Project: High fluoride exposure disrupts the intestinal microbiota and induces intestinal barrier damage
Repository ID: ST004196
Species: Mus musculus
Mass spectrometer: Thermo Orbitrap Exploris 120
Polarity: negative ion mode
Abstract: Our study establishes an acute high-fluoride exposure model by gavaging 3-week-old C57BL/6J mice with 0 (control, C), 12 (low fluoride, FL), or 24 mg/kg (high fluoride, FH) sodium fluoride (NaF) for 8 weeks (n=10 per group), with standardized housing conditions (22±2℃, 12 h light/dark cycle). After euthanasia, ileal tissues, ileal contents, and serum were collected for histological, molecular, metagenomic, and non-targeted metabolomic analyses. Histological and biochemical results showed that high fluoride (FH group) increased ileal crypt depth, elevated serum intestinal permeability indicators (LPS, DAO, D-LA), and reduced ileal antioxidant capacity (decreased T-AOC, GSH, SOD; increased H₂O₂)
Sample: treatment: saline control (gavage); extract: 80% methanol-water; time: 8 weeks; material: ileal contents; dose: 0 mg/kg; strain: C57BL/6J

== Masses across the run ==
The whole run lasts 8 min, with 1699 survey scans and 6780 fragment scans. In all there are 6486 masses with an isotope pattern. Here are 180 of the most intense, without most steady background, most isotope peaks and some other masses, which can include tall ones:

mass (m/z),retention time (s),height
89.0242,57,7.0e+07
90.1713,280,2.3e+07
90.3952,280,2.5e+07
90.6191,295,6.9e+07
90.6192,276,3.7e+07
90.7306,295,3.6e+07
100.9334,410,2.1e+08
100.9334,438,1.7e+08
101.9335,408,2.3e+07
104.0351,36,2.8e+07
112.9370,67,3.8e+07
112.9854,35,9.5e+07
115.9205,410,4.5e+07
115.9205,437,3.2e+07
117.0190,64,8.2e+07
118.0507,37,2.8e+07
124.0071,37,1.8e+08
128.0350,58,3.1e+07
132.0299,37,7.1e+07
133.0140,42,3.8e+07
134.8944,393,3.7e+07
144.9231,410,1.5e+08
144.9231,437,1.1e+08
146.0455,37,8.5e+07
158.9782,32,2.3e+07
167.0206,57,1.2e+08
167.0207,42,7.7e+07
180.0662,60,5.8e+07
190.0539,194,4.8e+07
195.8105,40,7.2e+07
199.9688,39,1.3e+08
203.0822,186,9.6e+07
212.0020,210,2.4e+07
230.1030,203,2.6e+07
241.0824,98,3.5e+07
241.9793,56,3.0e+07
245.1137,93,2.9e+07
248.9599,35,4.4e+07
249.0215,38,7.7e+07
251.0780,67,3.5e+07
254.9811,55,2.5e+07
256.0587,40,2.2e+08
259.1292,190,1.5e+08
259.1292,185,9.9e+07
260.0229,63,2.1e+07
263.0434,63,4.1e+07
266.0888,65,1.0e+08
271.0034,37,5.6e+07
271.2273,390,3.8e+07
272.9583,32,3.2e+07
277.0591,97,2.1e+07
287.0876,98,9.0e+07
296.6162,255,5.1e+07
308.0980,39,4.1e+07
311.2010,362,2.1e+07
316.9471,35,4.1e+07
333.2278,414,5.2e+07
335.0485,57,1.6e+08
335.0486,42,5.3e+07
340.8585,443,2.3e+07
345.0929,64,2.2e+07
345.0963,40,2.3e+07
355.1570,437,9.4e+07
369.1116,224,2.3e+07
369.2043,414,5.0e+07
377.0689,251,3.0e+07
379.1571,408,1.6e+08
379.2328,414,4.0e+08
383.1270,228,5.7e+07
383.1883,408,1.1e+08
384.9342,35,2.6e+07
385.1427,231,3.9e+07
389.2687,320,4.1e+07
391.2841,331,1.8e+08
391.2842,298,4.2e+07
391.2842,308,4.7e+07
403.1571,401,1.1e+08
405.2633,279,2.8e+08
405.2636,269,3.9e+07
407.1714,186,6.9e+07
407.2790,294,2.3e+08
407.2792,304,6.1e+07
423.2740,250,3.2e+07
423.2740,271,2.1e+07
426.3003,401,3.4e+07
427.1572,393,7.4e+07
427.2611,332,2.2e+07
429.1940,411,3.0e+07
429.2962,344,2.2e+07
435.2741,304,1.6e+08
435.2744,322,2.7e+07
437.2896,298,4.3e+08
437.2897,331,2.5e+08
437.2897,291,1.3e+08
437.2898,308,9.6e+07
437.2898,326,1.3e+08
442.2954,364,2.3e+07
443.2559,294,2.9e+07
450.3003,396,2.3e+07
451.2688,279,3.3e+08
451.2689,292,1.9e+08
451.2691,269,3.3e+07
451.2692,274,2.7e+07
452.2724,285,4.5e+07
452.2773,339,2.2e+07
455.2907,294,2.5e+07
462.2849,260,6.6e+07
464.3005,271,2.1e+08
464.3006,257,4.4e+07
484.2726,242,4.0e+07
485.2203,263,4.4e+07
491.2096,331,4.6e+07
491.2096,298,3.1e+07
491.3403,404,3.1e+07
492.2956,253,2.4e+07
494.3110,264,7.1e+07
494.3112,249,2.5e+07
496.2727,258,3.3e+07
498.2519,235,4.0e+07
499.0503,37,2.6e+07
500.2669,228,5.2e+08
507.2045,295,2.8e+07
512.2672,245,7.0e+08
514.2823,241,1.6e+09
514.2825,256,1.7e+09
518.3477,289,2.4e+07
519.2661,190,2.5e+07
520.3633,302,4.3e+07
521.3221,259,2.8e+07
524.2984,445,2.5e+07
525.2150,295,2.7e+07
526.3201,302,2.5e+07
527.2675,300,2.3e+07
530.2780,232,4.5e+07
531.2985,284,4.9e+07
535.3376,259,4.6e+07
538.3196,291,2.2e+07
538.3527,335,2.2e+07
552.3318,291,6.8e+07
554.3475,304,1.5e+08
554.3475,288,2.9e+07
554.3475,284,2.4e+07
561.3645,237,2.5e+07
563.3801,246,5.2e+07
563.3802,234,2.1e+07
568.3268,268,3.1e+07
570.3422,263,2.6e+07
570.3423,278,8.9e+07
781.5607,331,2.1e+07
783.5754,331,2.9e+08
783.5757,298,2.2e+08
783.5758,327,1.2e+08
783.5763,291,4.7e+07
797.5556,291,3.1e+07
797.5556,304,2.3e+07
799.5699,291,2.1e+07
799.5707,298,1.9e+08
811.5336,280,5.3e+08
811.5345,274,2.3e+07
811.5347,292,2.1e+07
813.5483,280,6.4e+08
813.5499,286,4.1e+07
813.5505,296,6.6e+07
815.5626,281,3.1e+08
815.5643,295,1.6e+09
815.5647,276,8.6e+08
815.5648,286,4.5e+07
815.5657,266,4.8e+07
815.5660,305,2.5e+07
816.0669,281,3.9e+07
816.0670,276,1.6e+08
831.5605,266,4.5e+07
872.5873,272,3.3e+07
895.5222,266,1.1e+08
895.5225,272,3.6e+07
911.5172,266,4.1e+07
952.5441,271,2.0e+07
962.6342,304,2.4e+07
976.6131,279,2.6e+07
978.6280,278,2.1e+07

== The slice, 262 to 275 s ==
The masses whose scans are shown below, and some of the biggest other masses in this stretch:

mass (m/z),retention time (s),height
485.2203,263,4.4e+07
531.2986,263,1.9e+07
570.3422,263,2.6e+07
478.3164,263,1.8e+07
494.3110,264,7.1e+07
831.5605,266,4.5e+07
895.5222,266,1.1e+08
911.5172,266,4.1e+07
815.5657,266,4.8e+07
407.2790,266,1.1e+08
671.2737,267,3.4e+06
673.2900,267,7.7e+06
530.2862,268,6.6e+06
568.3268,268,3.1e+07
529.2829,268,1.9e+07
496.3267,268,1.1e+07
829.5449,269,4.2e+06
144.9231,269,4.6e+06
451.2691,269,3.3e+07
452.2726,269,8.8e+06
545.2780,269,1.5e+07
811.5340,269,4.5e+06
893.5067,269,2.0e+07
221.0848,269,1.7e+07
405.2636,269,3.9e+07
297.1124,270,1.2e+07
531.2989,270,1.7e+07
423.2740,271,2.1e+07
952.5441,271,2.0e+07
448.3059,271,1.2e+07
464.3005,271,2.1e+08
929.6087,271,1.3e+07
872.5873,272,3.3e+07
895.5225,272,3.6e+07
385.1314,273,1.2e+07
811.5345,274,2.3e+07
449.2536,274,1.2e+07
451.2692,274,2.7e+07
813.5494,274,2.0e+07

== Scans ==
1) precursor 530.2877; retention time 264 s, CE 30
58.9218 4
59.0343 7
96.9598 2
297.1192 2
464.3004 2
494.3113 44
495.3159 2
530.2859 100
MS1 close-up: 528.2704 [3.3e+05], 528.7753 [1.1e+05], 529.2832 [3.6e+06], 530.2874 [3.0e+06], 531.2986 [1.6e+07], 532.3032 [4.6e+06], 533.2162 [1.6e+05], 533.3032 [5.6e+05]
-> Likely Ser-CA, CC(CCC(=O)NC(CO)C(=O)O)C1CCC2C3C(O)CC4CC(O)CCC4(C)C3CC(O)C12C or a close isomer (C27H45NO7, [M+Cl]-). Likely class: Steroids and steroid derivatives. Another ion of the same compound would help confirm this.
Assigned peaks:
530.2859 = C27H45ClNO7- (precursor)
494.3113 = C27H44NO7- (loss of HCl)
464.3004 = C26H42NO6- (loss of CH3ClO)

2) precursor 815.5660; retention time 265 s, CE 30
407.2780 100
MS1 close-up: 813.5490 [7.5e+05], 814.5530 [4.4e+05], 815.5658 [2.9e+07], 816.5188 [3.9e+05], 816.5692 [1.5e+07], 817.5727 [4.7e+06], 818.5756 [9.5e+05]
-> Composition C48H79O10-; not identified further.

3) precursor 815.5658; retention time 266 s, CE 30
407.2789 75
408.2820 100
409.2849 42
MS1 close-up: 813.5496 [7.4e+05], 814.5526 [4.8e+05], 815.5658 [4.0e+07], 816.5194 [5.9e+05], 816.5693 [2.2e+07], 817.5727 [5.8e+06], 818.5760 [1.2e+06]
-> Composition C48H79O10-; not identified further. Likely class: Steroids and steroid derivatives.
Assigned peaks:
408.2820 = C31H36-•
407.2789 = C24H39O5-

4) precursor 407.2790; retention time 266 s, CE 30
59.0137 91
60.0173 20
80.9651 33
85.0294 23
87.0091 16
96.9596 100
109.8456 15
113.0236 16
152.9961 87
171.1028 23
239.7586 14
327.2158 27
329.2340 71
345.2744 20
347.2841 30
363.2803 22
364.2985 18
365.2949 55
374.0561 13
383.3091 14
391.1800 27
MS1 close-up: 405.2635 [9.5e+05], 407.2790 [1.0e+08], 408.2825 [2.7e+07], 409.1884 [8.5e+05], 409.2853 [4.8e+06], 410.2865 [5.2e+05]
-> Composition C24H39O5-; not identified further. A better scan would help confirm this. Much of the strong signal is not assigned to this ion.

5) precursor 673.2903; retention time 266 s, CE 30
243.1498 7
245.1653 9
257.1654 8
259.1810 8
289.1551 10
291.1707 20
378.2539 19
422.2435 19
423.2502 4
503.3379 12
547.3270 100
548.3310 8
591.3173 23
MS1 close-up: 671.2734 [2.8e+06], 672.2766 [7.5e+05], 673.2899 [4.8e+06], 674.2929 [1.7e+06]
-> Candidate ion formulas, none certain: C33H45N4O9S- 0.12.

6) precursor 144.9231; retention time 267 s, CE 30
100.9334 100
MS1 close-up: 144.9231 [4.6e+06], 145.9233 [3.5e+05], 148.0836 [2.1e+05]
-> Likely inorganic or metal-containing ion. A better scan would help confirm this.

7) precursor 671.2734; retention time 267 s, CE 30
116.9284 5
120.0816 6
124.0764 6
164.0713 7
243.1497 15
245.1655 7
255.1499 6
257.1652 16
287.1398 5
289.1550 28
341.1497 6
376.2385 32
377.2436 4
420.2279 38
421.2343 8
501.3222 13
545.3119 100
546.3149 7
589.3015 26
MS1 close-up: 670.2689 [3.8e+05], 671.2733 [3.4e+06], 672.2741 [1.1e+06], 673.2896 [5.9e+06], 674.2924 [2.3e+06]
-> Not annotated.

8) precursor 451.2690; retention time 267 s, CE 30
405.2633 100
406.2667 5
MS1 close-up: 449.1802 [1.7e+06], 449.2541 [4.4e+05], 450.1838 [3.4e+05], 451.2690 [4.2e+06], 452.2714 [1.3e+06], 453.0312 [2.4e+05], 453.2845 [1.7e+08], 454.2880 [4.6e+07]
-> Composition C25H39O7-; not identified further. Likely class: Steroids and steroid derivatives.
Assigned peaks:
405.2633 = C24H37O5- (loss of CH2O2)

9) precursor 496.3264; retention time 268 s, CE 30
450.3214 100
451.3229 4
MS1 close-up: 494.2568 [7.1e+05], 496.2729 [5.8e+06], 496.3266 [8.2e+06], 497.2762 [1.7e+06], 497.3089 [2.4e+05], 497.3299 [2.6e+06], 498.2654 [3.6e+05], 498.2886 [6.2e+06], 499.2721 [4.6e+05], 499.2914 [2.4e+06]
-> Composition C27H46NO7-; not identified further. A better scan would help confirm this.
Assigned peaks:
450.3214 = C26H44NO5- (loss of CH2O2)

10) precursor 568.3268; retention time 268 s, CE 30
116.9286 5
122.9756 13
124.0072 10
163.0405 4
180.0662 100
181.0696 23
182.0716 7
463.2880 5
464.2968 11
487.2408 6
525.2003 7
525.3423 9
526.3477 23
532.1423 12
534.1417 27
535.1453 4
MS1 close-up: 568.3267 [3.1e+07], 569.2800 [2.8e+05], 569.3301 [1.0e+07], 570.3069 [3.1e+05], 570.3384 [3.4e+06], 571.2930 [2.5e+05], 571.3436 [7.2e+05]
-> C33H46NO7-; most likely C33H47NO7 as [M-H]-. No structure assigned.

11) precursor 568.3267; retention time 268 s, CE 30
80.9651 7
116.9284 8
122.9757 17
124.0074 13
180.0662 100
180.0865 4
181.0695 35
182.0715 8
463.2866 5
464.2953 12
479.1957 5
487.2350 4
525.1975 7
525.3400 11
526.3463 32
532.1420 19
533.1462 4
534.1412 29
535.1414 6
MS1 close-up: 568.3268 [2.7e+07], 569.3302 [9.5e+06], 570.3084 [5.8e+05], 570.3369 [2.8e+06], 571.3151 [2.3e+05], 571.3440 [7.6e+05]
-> C33H46NO7-; most likely C33H47NO7 as [M-H]-. No structure assigned. Much of the strong signal is not assigned to this ion.

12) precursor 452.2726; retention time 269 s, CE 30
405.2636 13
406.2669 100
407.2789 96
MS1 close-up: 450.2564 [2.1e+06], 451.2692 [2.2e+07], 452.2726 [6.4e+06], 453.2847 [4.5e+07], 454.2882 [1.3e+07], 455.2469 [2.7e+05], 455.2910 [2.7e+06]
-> Composition C25H39O7-; not identified further. Likely class: Steroids and steroid derivatives. The selected precursor is its M+1 isotope peak.

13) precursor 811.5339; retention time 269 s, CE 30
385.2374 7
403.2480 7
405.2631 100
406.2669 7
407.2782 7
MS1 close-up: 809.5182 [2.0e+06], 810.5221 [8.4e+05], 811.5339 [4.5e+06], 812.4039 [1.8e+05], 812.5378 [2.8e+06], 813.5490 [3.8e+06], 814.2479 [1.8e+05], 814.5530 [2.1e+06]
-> Elutes with scan 8, and the two masses fit one molecule, C24H38O5, as [M+HCOO]- there and [2M-H]- here. That would make the ion C48H75O10-.
Assigned peaks:
405.2631 = C24H37O5-
403.2480 = C24H35O5-
385.2374 = C24H33O4-

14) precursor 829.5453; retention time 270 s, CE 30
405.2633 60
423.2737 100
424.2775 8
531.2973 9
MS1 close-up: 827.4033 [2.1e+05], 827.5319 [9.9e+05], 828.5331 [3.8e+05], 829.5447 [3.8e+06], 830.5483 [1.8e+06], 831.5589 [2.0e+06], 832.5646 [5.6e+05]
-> Best ion formula, uncertain: C48H77O11-. Likely class: Steroids and steroid derivatives.
Assigned peaks:
423.2737 = C24H39O6-
405.2633 = C24H37O5-

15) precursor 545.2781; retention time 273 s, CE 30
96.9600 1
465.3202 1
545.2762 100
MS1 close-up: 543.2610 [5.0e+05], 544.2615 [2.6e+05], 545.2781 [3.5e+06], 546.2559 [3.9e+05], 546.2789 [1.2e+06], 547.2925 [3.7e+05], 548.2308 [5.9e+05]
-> Composition C27H45O9S-; not identified further. Likely class: Steroids and steroid derivatives.
Assigned peaks:
545.2762 = C27H45O9S- (precursor)
465.3202 = C27H45O6- (loss of SO3)
96.9600 = HO4S-

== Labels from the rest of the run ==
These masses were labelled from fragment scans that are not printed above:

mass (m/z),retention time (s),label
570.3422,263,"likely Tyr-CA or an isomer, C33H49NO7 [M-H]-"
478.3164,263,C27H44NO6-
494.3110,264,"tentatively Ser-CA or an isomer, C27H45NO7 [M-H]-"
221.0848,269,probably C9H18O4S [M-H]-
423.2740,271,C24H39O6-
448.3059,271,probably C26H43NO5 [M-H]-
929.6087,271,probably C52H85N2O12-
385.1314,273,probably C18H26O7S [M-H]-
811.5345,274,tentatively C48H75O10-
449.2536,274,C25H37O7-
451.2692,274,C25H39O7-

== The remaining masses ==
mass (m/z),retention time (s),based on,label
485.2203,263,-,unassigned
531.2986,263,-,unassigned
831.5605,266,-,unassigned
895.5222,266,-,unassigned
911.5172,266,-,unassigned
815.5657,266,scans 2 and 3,probably C48H79O10-
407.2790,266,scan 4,probably C24H39O5- (the spectrum may be mixed)
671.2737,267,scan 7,unassigned
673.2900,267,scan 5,unassigned
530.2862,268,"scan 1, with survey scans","probably an isotope peak of 529.2829, and not the ion that its scan alone suggests"
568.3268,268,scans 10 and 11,probably C33H47NO7 [M-H]-
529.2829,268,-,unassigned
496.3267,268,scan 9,probably C27H46NO7-
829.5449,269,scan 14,tentatively C48H77O11-
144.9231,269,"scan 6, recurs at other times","probably an inorganic or metal-containing ion (perhaps background, or a peak's tail)"
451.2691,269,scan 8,"C25H39O7-, which with 405.2636 and 811.5340 fits [M+HCOO]- of C24H38O5"
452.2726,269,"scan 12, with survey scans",probably an isotope peak of 451.2691
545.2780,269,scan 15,C27H45O9S-
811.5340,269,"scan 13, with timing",probably [2M-H]- of the molecule that gives 451.2691 (C24H38O5)
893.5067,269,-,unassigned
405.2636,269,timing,probably [M-H]- of the molecule that gives 451.2691 (C24H38O5)
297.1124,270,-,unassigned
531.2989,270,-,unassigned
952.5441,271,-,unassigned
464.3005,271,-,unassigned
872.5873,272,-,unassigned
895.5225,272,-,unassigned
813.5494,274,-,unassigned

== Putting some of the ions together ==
- At 269 s, 3 masses probably come from one molecule, C24H38O5: 451.2691 [M+HCOO]-, 405.2636 [M-H]- and 811.5340 [2M-H]-.